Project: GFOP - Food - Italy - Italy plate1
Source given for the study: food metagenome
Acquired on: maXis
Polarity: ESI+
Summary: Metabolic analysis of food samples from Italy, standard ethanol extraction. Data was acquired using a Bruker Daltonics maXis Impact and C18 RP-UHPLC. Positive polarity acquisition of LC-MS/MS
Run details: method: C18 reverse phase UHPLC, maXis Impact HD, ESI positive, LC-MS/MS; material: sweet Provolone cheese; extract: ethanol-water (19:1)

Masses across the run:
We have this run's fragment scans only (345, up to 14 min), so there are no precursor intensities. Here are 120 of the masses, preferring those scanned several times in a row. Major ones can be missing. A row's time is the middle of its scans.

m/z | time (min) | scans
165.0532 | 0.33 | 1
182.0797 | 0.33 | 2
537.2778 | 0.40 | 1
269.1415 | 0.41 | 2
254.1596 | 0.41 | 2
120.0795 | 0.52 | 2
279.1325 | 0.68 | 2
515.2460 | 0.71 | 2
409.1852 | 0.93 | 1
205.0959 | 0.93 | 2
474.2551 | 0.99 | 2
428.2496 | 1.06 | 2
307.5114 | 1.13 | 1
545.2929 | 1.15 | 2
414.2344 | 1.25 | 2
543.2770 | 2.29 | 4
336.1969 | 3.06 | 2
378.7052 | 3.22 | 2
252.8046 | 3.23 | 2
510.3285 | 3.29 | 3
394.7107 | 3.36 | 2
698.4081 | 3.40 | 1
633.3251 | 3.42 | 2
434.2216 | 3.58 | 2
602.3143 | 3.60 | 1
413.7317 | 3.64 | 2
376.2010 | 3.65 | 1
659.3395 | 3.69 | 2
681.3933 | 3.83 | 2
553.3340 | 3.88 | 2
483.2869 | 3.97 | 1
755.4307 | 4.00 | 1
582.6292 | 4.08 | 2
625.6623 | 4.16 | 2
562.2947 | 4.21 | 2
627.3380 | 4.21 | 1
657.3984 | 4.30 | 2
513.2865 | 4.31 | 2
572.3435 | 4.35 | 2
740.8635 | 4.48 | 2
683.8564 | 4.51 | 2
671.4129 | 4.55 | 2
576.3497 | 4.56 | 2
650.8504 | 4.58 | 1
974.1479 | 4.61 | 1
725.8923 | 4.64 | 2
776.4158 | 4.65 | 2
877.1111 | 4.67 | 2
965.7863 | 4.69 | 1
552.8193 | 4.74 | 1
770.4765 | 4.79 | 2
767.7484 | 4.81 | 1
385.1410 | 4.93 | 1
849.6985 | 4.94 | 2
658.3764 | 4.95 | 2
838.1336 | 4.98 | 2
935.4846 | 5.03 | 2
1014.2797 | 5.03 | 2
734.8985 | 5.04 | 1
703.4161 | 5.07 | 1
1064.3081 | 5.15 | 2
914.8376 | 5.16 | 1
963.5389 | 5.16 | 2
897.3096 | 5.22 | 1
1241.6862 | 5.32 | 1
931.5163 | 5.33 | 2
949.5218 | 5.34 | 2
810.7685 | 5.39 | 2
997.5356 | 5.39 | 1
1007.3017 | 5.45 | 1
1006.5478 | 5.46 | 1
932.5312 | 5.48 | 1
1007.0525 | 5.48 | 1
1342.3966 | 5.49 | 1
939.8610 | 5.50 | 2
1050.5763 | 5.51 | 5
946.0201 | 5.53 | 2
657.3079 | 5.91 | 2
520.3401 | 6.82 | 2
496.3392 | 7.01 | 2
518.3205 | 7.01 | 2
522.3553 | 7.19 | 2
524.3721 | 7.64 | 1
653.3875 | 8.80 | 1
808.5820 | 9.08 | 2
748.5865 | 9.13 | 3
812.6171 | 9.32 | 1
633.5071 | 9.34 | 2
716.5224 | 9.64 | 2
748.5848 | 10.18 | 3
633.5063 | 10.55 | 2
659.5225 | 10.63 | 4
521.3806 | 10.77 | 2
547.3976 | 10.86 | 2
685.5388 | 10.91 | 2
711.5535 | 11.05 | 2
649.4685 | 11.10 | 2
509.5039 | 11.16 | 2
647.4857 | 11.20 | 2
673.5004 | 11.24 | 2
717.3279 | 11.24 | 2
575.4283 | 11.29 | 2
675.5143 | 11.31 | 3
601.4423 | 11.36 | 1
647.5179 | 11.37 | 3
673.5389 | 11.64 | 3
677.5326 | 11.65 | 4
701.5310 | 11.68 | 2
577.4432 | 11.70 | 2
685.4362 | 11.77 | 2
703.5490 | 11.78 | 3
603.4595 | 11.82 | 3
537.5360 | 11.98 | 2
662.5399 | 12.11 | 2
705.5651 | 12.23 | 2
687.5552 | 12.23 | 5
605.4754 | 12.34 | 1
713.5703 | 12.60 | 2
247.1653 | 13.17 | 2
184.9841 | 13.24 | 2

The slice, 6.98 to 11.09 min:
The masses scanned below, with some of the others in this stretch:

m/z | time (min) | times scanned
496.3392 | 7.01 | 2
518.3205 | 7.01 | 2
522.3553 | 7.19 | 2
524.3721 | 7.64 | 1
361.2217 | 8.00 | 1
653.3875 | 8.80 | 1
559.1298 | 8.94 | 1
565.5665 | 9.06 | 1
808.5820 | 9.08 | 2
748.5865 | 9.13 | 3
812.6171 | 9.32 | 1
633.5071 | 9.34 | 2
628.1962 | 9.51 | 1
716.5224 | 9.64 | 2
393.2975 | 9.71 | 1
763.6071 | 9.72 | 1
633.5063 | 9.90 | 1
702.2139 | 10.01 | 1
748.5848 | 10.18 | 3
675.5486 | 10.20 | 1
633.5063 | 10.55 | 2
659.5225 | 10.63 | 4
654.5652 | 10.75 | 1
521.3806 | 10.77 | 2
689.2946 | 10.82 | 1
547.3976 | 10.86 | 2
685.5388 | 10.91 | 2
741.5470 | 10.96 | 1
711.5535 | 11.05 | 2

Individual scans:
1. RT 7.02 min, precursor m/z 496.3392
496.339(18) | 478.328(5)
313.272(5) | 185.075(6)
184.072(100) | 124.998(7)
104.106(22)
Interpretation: Lipid: LPC 16:0 (C24H50NO7P, [M+H]+). The spectrum gives chain length, not branching or attachment site.
Peak formulas, by exact mass:
104.106 = C5H14NO+
124.998 = C2H6O4P+
184.072 = C5H15NO4P+
313.272 = C19H37O3+
478.328 = C24H49NO6P+ (H2O lost)
496.339 = C24H51NO7P+ (precursor)

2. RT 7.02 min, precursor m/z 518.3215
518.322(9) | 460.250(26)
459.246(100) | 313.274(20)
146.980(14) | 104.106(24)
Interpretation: Comes out with scan 1, and together they fit one molecule, C24H50NO7P, as [M+H]+ there and [M+Na]+ here. [M+Na]+ of C24H50NO7P. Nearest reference: LPC 16:0; the fit is partial. Compound class: lysophosphatidylcholine.
Peak formulas, by exact mass:
104.106 = C5H14NO+
146.980 = C2H5NaO4P+
459.246 = C21H41NaO7P+ (C3H9N lost)
518.322 = C24H50NNaO7P+ (precursor)

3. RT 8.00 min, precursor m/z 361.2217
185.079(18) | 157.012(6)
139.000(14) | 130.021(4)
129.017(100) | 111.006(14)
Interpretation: Level 2: Tributyl citrate | C18H32O7 | [M+H]+ | CCCCOC(=O)CC(O)(CC(=O)OCCCC)C(=O)OCCCC. Belongs to Organic acids and derivatives > Carboxylic acids and derivatives.
Peak formulas, by exact mass:
111.006 = C5H3O3+
129.017 = C5H5O4+
157.012 = C6H5O5+
185.079 = C9H13O4+

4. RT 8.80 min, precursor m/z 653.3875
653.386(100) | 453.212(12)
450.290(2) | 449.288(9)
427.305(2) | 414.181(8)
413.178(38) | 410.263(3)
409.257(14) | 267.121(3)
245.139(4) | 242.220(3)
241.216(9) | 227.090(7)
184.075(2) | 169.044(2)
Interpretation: Ion C33H58NaO11+, likely [M+Na]+ of C33H58O11; structure open. Class: Carboxylic acids and derivatives.
Peak formulas, by exact mass:
169.044 = C6H10NaO4+
227.090 = C11H15O5+
241.216 = C15H29O2+
267.121 = C14H19O5+
427.305 = C24H43O6+
653.386 = C33H58NaO11+ (precursor)

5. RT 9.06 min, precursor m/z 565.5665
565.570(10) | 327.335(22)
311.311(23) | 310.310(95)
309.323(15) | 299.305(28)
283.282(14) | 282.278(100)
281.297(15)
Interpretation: Ion C36H73N2O2+, likely [M+H]+ of C36H72N2O2; structure open. Class: Fatty Acyls.
Possible structures for C36H72N2O2 [M+H]+ (probability):
N-[2-(hexadecanoylamino)ethyl]octadecanamide, CCCCCCCCCCCCCCCCCC(=O)NCCNC(=O)CCCCCCCCCCCCCCC, p=0.59
other, p=0.41
Peak formulas, by exact mass:
282.278 = C18H36NO+
299.305 = C18H39N2O+
309.323 = C20H41N2+
310.310 = C20H40NO+
327.335 = C20H43N2O+

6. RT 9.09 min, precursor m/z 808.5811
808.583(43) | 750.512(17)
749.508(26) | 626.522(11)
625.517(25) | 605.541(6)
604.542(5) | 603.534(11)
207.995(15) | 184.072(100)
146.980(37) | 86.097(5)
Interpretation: Best ion formula, uncertain: C44H82NNaO8P+. The selected precursor is its M+2 isotope peak.

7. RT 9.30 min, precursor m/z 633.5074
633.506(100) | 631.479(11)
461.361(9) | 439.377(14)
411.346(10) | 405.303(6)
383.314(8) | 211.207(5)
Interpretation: Ion C37H70NaO6+, likely [M+Na]+ of C37H70O6; structure open. Class: Glycerolipids.
Peak formulas, by exact mass:
383.314 = C23H43O4+
411.346 = C25H47O4+
439.377 = C27H51O4+
633.506 = C37H70NaO6+ (precursor)

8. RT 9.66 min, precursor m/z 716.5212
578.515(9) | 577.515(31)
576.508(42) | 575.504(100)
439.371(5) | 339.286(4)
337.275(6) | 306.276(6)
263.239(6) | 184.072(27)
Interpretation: Ion formula C39H75NO8P+; adduct and structure open. Class: Glycerophospholipids.
Peak formulas, by exact mass:
306.276 = C20H36NO+
339.286 = C21H39O3+
577.515 = C37H69O4+

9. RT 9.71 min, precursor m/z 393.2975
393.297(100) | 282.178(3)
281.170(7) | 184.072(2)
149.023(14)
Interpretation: Best ion formula, uncertain: C22H42NaO4+.

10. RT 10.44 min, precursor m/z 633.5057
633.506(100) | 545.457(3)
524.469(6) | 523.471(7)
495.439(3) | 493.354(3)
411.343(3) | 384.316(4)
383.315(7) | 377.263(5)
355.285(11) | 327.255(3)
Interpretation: Ion formula C37H70NaO6+; adduct and structure open. Class: Glycerolipids.
Peak formulas, by exact mass:
377.263 = C21H38NaO4+
383.315 = C23H43O4+
523.471 = C33H63O4+
545.457 = C35H61O4+
633.506 = C37H70NaO6+ (precursor)

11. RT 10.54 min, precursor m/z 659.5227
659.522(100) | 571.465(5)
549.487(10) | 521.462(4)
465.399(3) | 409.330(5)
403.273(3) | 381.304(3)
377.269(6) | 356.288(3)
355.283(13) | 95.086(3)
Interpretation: Best ion formula, uncertain: C39H72NaO6+.
Peak formulas, by exact mass:
95.086 = C7H11+
355.283 = C21H39O4+
377.269 = C23H37O4+
403.273 = C23H40NaO4+
409.330 = C25H45O4+
465.399 = C31H54NaO+
549.487 = C35H65O4+
659.522 = C39H72NaO6+ (precursor)

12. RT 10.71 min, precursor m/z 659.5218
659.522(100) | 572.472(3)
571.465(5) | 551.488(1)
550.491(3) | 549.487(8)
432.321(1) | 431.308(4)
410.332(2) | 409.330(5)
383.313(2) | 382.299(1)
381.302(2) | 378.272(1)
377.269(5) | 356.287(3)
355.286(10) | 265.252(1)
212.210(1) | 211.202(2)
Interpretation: Ion formula C39H72NaO6+; adduct and structure open. Class: Glycerolipids.
Peak formulas, by exact mass:
211.202 = C14H27O+
265.252 = C18H33O+
377.269 = C23H37O4+
409.330 = C25H45O4+
431.308 = C25H44NaO4+
549.487 = C35H65O4+
659.522 = C39H72NaO6+ (precursor)

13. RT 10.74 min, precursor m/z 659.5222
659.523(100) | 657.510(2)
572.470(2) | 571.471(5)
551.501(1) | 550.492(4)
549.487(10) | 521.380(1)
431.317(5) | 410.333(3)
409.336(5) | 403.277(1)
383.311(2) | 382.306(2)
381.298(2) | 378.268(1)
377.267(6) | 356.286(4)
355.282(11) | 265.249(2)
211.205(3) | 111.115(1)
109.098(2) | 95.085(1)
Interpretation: Best ion formula, uncertain: C39H72NaO6+.
Peak formulas, by exact mass:
95.085 = C7H11+
111.115 = C8H15+
211.205 = C14H27O+
377.267 = C23H37O4+
403.277 = C23H40NaO4+
409.336 = C27H46NaO+
549.487 = C35H65O4+
571.471 = C37H63O4+
659.523 = C39H72NaO6+ (precursor)

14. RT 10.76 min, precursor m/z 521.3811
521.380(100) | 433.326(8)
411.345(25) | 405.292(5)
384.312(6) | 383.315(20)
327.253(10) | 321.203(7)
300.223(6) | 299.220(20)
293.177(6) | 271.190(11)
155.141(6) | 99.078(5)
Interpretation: Best ion formula, uncertain: C29H54NaO6+.
Peak formulas, by exact mass:
99.078 = C6H11O+
155.141 = C10H19O+
271.190 = C15H27O4+
299.220 = C17H31O4+
321.203 = C17H30NaO4+
327.253 = C19H35O4+
383.315 = C23H43O4+
405.292 = C23H42NaO4+
411.345 = C25H47O4+
521.380 = C29H54NaO6+ (precursor)

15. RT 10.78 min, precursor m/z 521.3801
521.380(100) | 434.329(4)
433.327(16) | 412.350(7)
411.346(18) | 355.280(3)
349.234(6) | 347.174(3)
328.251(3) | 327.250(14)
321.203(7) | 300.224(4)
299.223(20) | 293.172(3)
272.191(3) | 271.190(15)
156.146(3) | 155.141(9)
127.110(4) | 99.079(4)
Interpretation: Ion formula C29H54NaO6+; adduct and structure open. Class: Glycerolipids.
Peak formulas, by exact mass:
99.079 = C6H11O+
127.110 = C8H15O+
155.141 = C10H19O+
271.190 = C15H27O4+
293.172 = C15H26NaO4+
321.203 = C17H30NaO4+
349.234 = C19H34NaO4+
411.346 = C25H47O4+
521.380 = C29H54NaO6+ (precursor)

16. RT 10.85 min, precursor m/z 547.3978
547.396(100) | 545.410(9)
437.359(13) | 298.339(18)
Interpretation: Best ion formula, uncertain: C31H56NaO6+. A better scan would help confirm this.

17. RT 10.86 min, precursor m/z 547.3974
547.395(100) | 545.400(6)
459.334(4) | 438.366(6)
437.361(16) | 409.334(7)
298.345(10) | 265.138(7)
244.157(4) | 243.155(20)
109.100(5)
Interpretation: Best ion formula, uncertain: C31H56NaO6+.
Peak formulas, by exact mass:
109.100 = C8H13+
547.395 = C31H56NaO6+ (precursor)

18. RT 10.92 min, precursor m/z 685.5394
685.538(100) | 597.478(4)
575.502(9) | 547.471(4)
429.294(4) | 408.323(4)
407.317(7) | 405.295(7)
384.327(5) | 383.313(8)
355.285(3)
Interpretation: Best ion formula, uncertain: C41H74NaO6+.
Peak formulas, by exact mass:
429.294 = C25H42NaO4+
547.471 = C35H63O4+
575.502 = C37H67O4+
685.538 = C41H74NaO6+ (precursor)

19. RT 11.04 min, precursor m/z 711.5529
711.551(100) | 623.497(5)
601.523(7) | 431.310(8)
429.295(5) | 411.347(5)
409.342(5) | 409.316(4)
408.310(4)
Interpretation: Best ion formula, uncertain: C43H76NaO6+.
Peak formulas, by exact mass:
411.347 = C25H47O4+
601.523 = C41H70NaO+
711.551 = C43H76NaO6+ (precursor)

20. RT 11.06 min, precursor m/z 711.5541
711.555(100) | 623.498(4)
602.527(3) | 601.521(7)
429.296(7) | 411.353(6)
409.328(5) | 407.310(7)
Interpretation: Best ion formula, uncertain: C43H76NaO6+.
Peak formulas, by exact mass:
411.353 = C27H48NaO+
601.521 = C41H70NaO+
711.555 = C43H76NaO6+ (precursor)

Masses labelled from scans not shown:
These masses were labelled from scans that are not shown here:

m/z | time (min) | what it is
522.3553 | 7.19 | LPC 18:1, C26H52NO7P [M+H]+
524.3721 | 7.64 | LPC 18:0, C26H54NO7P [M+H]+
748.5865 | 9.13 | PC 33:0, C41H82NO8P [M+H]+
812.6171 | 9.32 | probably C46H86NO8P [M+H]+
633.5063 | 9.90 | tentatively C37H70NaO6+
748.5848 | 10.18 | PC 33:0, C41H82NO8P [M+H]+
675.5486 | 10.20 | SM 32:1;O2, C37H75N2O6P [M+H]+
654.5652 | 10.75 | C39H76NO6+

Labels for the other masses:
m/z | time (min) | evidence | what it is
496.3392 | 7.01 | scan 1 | LPC 16:0, C24H50NO7P [M+H]+
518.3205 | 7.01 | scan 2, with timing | probably [M+Na]+ of the molecule that gives 496.3392 (LPC 16:0)
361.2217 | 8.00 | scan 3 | putatively Tributyl citrate, C18H32O7 [M+H]+, usually a lab contaminant
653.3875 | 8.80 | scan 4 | probably C33H58O11 [M+Na]+
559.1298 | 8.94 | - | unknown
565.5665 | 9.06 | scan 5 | probably C36H72N2O2 [M+H]+
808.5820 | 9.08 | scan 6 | perhaps an isotope peak of C44H82NNaO8P+
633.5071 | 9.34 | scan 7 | probably C37H70O6 [M+Na]+
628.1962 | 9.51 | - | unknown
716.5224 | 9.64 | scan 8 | C39H75NO8P+
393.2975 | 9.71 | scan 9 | tentatively C22H42NaO4+
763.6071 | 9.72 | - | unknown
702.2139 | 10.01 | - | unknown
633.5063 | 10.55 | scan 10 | C37H70NaO6+
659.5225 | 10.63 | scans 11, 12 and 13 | tentatively C39H72NaO6+
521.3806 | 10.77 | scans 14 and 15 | tentatively C29H54NaO6+
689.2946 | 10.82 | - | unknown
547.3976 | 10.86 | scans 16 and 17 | tentatively C31H56NaO6+
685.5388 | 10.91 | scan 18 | tentatively C41H74NaO6+
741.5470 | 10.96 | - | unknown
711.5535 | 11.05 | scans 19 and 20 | tentatively C43H76NaO6+

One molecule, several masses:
- At 7.01 min, 2 masses probably come from one molecule, LPC 16:0 (C24H50NO7P): 496.3392 [M+H]+ and 518.3205 [M+Na]+.